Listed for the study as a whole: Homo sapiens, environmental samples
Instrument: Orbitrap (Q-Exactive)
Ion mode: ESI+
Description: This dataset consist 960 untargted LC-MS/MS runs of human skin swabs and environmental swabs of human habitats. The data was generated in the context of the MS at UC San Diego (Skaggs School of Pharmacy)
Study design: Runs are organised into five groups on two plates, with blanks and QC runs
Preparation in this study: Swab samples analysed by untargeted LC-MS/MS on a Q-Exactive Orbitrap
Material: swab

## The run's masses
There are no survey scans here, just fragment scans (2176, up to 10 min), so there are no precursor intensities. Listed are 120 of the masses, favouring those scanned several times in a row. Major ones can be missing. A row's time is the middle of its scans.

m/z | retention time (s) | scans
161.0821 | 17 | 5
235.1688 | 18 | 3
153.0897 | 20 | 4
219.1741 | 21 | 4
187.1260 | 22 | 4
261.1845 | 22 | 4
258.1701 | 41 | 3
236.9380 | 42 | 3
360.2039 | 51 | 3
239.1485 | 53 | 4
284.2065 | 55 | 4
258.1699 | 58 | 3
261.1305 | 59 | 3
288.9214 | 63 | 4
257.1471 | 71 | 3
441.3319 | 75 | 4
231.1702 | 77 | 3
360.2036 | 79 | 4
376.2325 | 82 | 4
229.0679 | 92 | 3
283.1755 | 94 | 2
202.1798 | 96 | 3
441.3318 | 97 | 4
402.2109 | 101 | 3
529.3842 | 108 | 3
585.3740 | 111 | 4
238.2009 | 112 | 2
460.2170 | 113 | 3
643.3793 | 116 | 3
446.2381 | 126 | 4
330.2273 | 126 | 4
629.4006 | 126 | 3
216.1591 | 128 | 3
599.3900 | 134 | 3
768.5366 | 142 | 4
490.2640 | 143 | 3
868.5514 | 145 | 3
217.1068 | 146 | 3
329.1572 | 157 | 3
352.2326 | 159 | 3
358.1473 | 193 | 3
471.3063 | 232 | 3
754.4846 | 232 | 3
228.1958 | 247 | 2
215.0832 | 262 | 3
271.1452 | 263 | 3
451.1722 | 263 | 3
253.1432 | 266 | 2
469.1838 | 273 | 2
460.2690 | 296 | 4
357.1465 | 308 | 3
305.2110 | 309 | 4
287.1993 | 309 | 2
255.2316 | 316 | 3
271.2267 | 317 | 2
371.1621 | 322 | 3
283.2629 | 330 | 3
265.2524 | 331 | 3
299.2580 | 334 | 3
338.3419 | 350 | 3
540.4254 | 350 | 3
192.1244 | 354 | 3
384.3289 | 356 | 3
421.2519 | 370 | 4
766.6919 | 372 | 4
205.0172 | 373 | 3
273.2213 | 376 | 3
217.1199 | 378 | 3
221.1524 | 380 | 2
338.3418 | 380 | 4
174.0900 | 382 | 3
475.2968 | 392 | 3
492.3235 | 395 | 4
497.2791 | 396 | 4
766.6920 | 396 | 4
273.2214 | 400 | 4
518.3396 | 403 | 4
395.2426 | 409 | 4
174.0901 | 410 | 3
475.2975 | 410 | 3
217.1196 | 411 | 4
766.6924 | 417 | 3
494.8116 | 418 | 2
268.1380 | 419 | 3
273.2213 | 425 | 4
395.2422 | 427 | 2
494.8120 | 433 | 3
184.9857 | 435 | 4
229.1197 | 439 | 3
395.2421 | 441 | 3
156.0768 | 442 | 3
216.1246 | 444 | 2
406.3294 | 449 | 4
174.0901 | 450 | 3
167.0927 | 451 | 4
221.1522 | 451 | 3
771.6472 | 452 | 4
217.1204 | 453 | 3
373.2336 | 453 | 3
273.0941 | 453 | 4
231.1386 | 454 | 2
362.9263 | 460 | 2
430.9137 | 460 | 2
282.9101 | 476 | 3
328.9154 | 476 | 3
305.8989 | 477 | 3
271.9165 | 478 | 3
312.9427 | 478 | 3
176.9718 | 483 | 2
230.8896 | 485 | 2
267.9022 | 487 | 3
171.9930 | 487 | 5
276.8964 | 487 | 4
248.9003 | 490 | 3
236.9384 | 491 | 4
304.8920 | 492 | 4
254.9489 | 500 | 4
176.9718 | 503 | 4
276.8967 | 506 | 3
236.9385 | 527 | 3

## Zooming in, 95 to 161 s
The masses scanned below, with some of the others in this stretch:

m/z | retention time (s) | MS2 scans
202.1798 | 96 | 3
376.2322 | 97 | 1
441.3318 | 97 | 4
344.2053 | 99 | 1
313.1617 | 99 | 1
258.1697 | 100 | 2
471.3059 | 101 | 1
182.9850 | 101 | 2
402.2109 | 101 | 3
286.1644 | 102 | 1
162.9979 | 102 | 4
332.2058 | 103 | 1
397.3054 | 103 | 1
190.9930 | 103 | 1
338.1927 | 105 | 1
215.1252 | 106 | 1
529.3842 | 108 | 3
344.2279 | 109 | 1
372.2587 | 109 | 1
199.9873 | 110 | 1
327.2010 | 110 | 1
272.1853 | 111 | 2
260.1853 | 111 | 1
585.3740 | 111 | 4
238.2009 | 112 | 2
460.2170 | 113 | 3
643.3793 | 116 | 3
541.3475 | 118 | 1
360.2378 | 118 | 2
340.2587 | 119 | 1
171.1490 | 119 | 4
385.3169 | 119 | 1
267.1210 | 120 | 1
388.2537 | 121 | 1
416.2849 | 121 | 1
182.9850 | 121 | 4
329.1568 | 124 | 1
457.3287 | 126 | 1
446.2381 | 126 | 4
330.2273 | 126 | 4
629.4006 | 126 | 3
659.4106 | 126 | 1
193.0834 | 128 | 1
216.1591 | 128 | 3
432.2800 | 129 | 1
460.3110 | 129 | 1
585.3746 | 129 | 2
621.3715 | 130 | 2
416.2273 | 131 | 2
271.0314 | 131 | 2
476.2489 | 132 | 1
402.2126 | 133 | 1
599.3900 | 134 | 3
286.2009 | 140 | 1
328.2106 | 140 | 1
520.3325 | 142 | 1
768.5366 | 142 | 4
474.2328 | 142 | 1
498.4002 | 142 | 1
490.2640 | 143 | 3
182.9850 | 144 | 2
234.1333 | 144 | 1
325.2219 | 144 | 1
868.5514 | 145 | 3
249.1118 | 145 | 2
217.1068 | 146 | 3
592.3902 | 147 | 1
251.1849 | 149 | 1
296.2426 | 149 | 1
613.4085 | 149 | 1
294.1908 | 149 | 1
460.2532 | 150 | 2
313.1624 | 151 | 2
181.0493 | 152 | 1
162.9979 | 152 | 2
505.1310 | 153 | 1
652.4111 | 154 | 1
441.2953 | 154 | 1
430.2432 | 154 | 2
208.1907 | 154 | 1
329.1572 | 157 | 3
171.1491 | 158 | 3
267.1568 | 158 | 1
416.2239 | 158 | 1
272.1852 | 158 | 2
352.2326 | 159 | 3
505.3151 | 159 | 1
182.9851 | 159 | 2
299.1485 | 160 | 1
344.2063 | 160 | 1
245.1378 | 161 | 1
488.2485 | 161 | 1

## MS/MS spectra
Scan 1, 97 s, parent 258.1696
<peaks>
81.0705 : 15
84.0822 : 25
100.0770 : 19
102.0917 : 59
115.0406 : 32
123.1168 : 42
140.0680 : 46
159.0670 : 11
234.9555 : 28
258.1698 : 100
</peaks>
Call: Ion formula C13H24NO4+; adduct and structure open.

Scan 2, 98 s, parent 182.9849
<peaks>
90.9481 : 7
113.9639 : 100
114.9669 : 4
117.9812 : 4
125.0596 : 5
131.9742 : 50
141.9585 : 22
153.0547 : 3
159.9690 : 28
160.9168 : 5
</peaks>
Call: Reads as inorganic or metal-containing ion. (p = 0.80)

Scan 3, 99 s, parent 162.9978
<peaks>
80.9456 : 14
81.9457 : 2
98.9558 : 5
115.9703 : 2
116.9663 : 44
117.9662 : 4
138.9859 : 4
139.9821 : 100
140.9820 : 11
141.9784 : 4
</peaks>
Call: Reads as inorganic or metal-containing ion. (p = 0.80)

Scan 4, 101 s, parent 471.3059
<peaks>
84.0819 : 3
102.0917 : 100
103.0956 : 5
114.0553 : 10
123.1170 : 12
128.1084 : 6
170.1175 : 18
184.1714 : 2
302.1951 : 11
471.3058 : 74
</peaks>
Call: Ion C24H43N2O7+, likely [M+H]+ of C24H42N2O7; structure open. (p = 0.78).
Assigned peaks:
  102.0917 = C5H12NO+
  114.0553 = C5H8NO2+
  123.1170 = C9H15+
  170.1175 = C9H16NO2+
  471.3058 = C24H43N2O7+ (precursor)

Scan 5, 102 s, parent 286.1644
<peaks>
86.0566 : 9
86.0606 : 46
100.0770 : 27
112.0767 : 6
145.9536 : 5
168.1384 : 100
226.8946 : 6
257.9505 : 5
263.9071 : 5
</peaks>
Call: Small ions: 168.1384 C10H18NO+, 86.0606 C4H8NO+. Formula candidates: C14H24NO5+, score 0.48. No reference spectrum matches.

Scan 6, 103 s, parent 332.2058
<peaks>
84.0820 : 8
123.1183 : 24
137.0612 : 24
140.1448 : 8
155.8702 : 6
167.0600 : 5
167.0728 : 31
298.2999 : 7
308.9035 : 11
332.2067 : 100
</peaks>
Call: Best ion formula, uncertain: C16H30NO6+. This scan alone may not settle the call.

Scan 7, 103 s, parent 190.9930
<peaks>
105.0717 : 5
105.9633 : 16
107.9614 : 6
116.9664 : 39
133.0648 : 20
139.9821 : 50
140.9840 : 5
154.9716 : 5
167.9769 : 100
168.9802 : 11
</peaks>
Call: Reads as inorganic or metal-containing ion. (p = 0.80)

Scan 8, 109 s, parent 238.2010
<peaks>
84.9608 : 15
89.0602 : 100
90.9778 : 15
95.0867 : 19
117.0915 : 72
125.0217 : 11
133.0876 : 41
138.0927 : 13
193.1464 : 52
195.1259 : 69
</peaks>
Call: Ion C11H28NO4+, likely [M+NH4]+ of C11H24O4; structure open.

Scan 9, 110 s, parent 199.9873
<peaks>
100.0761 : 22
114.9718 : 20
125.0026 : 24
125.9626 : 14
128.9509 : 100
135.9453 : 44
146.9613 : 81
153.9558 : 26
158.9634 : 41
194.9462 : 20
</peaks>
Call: Reads as inorganic or metal-containing ion. (p = 0.80)

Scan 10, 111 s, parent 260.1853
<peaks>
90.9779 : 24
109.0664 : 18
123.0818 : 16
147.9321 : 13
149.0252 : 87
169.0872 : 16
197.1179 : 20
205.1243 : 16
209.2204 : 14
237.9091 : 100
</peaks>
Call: Best ion formula, uncertain: C13H26NO4+. Much of the strong signal is not assigned to this ion.

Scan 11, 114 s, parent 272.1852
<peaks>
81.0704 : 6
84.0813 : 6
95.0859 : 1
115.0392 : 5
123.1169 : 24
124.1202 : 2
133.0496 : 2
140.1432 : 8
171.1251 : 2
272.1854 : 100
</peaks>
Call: [M+H]+ of C14H25NO4; a weak lead is COC(=O)CCC(=O)OC1CC(C)(C)NC(C)(C)C1 or something close to it. (p = 0.51).
Candidates for C14H25NO4 [M+H]+, with the chance of each:
  COC(=O)CCC(=O)OC1CC(C)(C)NC(C)(C)C1 (28%)
  CC1(C)CC(OC(=O)CCCC(=O)O)CC(C)(C)N1 (28%)
  other (44%)
Assigned peaks:
  81.0704 = C6H9+
  84.0813 = C5H10N+
  95.0859 = C7H11+
  115.0392 = C5H7O3+
  123.1169 = C9H15+
  133.0496 = C5H9O4+
  140.1432 = C9H18N+
  272.1854 = C14H26NO4+ (precursor)

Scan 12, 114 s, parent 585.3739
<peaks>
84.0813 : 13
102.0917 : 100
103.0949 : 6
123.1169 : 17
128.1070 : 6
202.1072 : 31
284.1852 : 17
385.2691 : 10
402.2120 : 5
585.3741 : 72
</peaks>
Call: Best ion formula, uncertain: C30H53N2O9+. (p = 0.69).
Candidates for C30H52N2O9 [M+H]+, with the chance of each:
  CC1(C)CC(OC(=O)CCC(=O)OC2CC(C)(C)N(CCOC(=O)CCC(=O)O)C(C)(C)C2)CC(C)(C)N1CCO (in silico) (10%)
  other (90%)
Assigned peaks:
  84.0813 = C5H10N+
  102.0917 = C5H12NO+
  123.1169 = C9H15+
  128.1070 = C7H14NO+
  202.1072 = C9H16NO4+
  402.2120 = C19H32NO8+
  585.3741 = C30H53N2O9+ (precursor)

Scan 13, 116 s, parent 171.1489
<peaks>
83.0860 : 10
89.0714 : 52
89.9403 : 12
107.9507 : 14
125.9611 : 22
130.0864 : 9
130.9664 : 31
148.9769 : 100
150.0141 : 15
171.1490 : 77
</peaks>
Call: Best ion formula, uncertain: C9H19N2O+. Much of the strong signal is not assigned to this ion.

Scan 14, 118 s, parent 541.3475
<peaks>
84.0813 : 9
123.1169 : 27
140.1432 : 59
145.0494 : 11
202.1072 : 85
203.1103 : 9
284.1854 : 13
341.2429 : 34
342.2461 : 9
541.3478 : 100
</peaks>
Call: Best ion formula, uncertain: C28H49N2O8+. (p = 0.51).
Assigned peaks:
  84.0813 = C5H10N+
  123.1169 = C9H15+
  140.1432 = C9H18N+
  145.0494 = C6H9O4+
  202.1072 = C9H16NO4+
  284.1854 = C15H26NO4+
  541.3478 = C28H49N2O8+ (precursor)

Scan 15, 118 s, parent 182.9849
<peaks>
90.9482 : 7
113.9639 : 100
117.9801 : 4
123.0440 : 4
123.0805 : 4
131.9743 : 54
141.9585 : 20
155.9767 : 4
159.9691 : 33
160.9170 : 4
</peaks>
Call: Reads as inorganic or metal-containing ion. (p = 0.80)

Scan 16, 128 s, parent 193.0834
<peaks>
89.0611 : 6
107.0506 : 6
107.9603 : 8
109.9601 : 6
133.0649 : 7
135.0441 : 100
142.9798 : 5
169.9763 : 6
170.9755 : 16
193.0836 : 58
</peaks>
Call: Ion formula C9H14NaO3+; adduct and structure open. Another ion of the same compound would help confirm this.

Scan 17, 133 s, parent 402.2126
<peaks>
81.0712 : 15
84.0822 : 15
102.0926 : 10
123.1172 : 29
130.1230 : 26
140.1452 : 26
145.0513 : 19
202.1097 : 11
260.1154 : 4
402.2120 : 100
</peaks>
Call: Small ions: 145.0513 C7H5N4+, 130.1230 C7H16NO+, 123.1172 C9H15+. No confident formula. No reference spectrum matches.

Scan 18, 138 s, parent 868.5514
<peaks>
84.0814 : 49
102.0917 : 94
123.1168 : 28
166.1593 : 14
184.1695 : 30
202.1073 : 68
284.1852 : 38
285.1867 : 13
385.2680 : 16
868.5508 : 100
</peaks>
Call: Small ions: 166.1593 C11H20N+, 123.1168 C9H15+, 102.0917 C5H12NO+, 84.0814 C5H10N+. No confident formula. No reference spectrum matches.

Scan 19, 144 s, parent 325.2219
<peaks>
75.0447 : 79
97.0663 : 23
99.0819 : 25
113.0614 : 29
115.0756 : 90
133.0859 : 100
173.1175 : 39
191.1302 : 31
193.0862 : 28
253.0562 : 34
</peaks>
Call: Ion C15H33O7+, likely [M+H]+ of C15H32O7; structure open. This scan alone may not settle the call. (p = 0.91).
Candidates for C15H32O7 [M+H]+, with the chance of each:
  CC(O)COCC(COCC(C)OCC(C)O)OCC(C)O (11%)
  CC(O)COC(C)COCC(O)COC(C)COC(C)CO (4%)
  other (85%)
Assigned peaks:
  75.0447 = C3H7O2+
  115.0756 = C6H11O2+
  133.0859 = C6H13O3+
  173.1175 = C9H17O3+

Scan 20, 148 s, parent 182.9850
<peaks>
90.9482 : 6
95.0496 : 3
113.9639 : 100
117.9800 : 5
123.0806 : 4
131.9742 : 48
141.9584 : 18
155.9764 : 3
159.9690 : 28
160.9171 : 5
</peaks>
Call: Reads as inorganic or metal-containing ion. (p = 0.80)

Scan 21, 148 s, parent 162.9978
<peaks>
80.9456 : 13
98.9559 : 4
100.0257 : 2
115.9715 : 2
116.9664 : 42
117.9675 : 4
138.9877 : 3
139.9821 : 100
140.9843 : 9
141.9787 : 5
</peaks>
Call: Reads as inorganic or metal-containing ion. (p = 0.80)

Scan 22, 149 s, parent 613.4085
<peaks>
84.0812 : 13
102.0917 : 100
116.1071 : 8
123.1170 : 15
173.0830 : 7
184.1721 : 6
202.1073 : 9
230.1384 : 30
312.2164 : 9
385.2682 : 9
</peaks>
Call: Small ions: 123.1170 C9H15+, 116.1071 C6H14NO+, 102.0917 C5H12NO+, 84.0812 C5H10N+. No confident formula. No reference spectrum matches.

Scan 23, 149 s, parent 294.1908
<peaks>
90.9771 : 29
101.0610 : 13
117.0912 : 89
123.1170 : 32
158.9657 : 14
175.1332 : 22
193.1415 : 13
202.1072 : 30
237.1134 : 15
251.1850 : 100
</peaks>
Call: Mass differences fit HNCO to 251.1850. Small ions: 117.0912 C6H13O2+. Formula candidates: C13H28NO6+, score 0.43. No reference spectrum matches.

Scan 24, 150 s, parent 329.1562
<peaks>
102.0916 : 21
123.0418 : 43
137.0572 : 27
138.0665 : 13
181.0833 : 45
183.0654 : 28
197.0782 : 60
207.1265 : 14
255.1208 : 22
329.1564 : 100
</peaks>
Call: Best ion formula, uncertain: C14H26NaO7+. This scan alone may not settle the call. (p = 0.71).
Assigned peaks:
  123.0418 = C5H8NaO2+
  137.0572 = C6H10NaO2+
  181.0833 = C8H14NaO3+
  197.0782 = C8H14NaO4+
  255.1208 = C11H20NaO5+ (C3H6O2 lost)
  329.1564 = C14H26NaO7+ (precursor)

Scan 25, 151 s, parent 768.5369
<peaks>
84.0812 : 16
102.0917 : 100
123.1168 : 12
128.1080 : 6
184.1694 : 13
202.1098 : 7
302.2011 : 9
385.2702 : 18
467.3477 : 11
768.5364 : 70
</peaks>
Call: Small ions: 123.1168 C9H15+, 102.0917 C5H12NO+, 84.0812 C5H10N+. No confident formula. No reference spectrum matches.

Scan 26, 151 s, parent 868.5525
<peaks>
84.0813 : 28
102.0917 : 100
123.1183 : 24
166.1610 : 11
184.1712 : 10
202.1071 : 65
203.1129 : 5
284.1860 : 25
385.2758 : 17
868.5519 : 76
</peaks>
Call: Small ions: 102.0917 C5H12NO+, 84.0813 C5H10N+. No confident formula. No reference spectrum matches.

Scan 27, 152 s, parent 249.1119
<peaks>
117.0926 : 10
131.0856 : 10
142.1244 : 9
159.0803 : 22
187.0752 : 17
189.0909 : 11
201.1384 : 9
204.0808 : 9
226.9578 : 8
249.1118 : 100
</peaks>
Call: Ion formula C14H17O4+; adduct and structure open.

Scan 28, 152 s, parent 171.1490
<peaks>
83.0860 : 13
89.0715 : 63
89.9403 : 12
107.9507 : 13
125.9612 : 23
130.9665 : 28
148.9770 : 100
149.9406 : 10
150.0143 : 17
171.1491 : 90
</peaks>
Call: Ion formula C9H19N2O+; adduct and structure open. This scan alone may not settle the call. Much of the strong signal is not assigned to this ion.

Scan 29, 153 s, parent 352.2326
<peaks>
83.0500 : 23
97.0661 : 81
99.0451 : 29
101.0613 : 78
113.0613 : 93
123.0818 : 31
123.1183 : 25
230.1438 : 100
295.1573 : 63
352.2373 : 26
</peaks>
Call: Best ion formula, uncertain: C16H34NO7+. This scan alone may not settle the call. Much of the strong signal is not assigned to this ion.

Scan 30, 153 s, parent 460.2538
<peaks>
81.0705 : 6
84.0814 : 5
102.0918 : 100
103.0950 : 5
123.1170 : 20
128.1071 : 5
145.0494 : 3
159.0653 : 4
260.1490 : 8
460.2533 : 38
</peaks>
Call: Ion C22H38NO9+, likely [M+H]+ of C22H37NO9; structure open. This scan alone may not settle the call. (p = 0.73).
Candidates for C22H37NO9 [M+H]+, with the chance of each:
  COC(=O)CCC(=O)OCCOC(=O)CCC(=O)OCCN1C(C)(C)CC(O)CC1(C)C (in silico) (13%)
  other (87%)
Assigned peaks:
  81.0705 = C6H9+
  84.0814 = C5H10N+
  102.0918 = C5H12NO+
  123.1170 = C9H15+
  128.1071 = C7H14NO+
  159.0653 = C7H11O4+
  260.1490 = C12H22NO5+
  460.2533 = C22H38NO9+ (precursor)

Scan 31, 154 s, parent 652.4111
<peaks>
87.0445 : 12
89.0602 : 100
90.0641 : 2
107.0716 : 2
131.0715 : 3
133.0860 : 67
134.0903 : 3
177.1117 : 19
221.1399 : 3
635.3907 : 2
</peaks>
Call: [M+NH4]+ of C28H58O15, probably HO-PEG14-OH, OCCOCCOCCOCCOCCOCCOCCOCCOCCOCCOCCOCCOCCOCCO. (p = 0.86).
Candidates for C28H58O15 [M+NH4]+, with the chance of each:
  HO-PEG14-OH, OCCOCCOCCOCCOCCOCCOCCOCCOCCOCCOCCOCCOCCOCCO (86%)
  other (14%)
Assigned peaks:
  87.0445 = C4H7O2+
  89.0602 = C4H9O2+
  133.0860 = C6H13O3+
  177.1117 = C8H17O4+

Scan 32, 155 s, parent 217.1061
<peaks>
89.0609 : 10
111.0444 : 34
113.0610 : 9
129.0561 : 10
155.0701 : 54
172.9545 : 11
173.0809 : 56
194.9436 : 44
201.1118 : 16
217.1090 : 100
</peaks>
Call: [M+H]+ of C10H16O5; best candidate, uncertain: Lactone G (AA-DEG), O=C1CCCCC(=O)OCCOCCO1. This scan alone may not settle the call. (p = 0.57).
Candidates for C10H16O5 [M+H]+, with the chance of each:
  Lactone G (AA-DEG), O=C1CCCCC(=O)OCCOCCO1 (57%)
  other (43%)
Assigned peaks:
  89.0609 = C4H9O2+
  111.0444 = C6H7O2+
  155.0701 = C8H11O3+ (C2H6O2 lost)
  173.0809 = C8H13O4+ (C2H4O lost)
  217.1090 = C10H17O5+ (precursor)

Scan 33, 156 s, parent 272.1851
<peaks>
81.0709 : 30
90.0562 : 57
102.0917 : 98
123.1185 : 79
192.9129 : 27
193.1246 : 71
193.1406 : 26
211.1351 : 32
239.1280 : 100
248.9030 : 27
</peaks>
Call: Best ion formula, uncertain: C14H26NO4+. Much of the strong signal is not assigned to this ion.

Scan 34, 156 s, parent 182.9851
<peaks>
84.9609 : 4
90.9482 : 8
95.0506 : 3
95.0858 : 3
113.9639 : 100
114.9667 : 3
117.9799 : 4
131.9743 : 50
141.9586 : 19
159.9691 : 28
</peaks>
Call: Reads as inorganic or metal-containing ion. (p = 0.80)

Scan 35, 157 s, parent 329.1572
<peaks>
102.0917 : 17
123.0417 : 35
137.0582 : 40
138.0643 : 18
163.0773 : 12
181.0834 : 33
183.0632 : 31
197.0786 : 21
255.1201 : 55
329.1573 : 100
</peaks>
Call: Ion C14H26NaO7+, likely [M+Na]+ of C14H26O7; structure open. (p = 0.79).
Assigned peaks:
  123.0417 = C5H8NaO2+
  137.0582 = C6H10NaO2+
  181.0834 = C8H14NaO3+
  183.0632 = C7H12NaO4+
  197.0786 = C8H14NaO4+
  255.1201 = C11H20NaO5+ (C3H6O2 lost)
  329.1573 = C14H26NaO7+ (precursor)

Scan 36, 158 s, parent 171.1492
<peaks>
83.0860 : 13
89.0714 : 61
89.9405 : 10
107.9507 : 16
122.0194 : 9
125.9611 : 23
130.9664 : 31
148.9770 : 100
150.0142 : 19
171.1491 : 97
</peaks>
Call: Ion formula C9H19N2O+; adduct and structure open. This scan alone may not settle the call. Much of the strong signal is not assigned to this ion.

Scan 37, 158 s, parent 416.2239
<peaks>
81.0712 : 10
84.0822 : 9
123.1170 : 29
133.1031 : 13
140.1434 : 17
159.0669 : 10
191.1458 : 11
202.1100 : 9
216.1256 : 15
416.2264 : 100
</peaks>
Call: Small ions: 159.0669 C8H7N4+, 140.1434 C9H18N+, 123.1170 C9H15+. No confident formula. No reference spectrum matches.

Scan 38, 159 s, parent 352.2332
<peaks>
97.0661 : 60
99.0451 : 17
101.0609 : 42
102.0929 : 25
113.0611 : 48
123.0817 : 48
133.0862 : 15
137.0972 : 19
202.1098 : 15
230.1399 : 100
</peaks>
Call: Ion formula C16H34NO7+; adduct and structure open. This scan alone may not settle the call.

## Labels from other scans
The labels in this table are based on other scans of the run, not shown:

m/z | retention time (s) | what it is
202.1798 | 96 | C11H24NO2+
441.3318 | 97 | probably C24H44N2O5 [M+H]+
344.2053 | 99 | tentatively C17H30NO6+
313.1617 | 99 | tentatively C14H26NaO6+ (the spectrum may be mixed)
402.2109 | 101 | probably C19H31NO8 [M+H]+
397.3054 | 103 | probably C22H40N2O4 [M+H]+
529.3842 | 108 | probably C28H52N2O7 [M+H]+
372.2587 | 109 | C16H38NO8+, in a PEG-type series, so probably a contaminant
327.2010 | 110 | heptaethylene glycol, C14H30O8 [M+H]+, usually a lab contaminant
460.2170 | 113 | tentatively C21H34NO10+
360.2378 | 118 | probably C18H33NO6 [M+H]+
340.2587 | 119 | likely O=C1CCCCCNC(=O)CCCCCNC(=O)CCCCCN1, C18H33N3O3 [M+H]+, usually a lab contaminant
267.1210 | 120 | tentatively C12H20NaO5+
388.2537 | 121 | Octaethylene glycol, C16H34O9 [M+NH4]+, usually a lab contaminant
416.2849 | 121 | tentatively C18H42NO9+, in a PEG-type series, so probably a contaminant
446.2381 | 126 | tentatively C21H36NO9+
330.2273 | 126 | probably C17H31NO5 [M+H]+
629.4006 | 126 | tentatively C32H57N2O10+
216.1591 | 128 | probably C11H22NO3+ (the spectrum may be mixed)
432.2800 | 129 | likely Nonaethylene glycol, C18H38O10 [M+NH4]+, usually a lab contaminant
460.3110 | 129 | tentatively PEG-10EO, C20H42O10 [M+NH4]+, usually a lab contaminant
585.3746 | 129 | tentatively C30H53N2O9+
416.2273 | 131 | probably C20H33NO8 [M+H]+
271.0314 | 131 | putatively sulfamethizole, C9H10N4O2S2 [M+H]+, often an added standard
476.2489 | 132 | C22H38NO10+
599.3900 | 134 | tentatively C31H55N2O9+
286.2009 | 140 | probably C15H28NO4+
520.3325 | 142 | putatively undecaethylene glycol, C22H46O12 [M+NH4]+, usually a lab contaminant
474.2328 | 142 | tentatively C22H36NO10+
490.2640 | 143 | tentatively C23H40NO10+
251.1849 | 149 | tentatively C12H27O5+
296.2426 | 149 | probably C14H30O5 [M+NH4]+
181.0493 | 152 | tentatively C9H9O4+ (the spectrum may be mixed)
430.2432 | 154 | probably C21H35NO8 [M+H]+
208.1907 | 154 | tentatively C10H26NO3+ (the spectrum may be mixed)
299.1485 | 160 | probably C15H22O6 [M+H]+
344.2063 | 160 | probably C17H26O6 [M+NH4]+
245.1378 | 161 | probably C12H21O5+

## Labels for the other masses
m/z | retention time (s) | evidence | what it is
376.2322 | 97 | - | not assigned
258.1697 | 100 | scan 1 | probably C13H24NO4+
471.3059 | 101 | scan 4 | probably C24H42N2O7 [M+H]+
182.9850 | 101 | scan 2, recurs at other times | probably an inorganic or metal-containing ion (perhaps background, or a peak's tail)
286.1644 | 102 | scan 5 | not assigned
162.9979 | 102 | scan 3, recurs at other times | probably an inorganic or metal-containing ion (perhaps background, or a peak's tail)
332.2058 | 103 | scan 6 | tentatively C16H30NO6+
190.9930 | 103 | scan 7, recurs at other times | probably an inorganic or metal-containing ion (perhaps background, or a peak's tail)
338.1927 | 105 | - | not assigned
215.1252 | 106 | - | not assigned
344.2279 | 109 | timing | probably [M+NH4]+ of the molecule that gives 327.2010 (heptaethylene glycol), usually a lab contaminant
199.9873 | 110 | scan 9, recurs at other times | probably an inorganic or metal-containing ion (perhaps background, or a peak's tail)
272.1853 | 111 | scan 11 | tentatively COC(=O)CCC(=O)OC1CC(C)(C)NC(C)(C)C1 or an isomer, C14H25NO4 [M+H]+, usually a lab contaminant
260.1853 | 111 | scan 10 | tentatively C13H26NO4+ (the spectrum may be mixed)
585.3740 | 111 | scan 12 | tentatively C30H53N2O9+
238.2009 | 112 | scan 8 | probably C11H24O4 [M+NH4]+
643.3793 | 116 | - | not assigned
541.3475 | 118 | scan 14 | tentatively C28H49N2O8+
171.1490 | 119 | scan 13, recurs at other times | tentatively C9H19N2O+ (the spectrum may be mixed) (perhaps background, or a peak's tail)
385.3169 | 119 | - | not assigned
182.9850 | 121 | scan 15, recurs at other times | probably an inorganic or metal-containing ion (perhaps background, or a peak's tail)
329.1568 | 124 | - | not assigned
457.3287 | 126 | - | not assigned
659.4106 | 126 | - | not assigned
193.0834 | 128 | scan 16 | probably C9H14NaO3+
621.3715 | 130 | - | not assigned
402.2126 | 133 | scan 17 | not assigned
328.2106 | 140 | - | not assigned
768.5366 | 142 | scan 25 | not assigned
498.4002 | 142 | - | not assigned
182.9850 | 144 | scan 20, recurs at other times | probably an inorganic or metal-containing ion (perhaps background, or a peak's tail)
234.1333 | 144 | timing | probably [M+NH4]+ of the molecule that gives 217.1068 (tentatively Lactone G (AA-DEG)), usually a lab contaminant
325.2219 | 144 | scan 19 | probably C15H32O7 [M+H]+
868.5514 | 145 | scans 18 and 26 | not assigned
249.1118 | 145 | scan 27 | probably C14H17O4+
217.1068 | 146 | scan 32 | tentatively Lactone G (AA-DEG), C10H16O5 [M+H]+, usually a lab contaminant
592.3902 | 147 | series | probably a PEG-type polymer or detergent, in a series 44.026 Da apart in neutral mass
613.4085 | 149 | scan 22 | not assigned
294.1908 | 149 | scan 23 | not assigned
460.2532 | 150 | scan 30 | probably C22H37NO9 [M+H]+
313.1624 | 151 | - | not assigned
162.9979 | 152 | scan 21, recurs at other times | probably an inorganic or metal-containing ion (perhaps background, or a peak's tail)
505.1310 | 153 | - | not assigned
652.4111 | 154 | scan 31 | likely HO-PEG14-OH, C28H58O15 [M+NH4]+, usually a lab contaminant
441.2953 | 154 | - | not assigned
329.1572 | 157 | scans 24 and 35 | probably C14H26O7 [M+Na]+
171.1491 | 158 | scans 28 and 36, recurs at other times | probably C9H19N2O+ (the spectrum may be mixed) (perhaps background, or a peak's tail)
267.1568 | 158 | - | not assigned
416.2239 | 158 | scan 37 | not assigned
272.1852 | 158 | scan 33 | tentatively C14H26NO4+ (the spectrum may be mixed)
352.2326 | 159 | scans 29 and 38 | tentatively C16H34NO7+ (the spectrum may be mixed)
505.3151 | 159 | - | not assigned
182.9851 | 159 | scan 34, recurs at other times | probably an inorganic or metal-containing ion (perhaps background, or a peak's tail)
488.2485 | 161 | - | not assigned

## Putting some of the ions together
- At 110 s, 2 masses probably come from one molecule, heptaethylene glycol (C14H30O8), usually a lab contaminant: 327.2010 [M+H]+ and 344.2279 [M+NH4]+.
- At 146 s, 2 masses probably come from one molecule, tentatively Lactone G (AA-DEG) (C10H16O5), usually a lab contaminant: 217.1068 [M+H]+ and 234.1333 [M+NH4]+.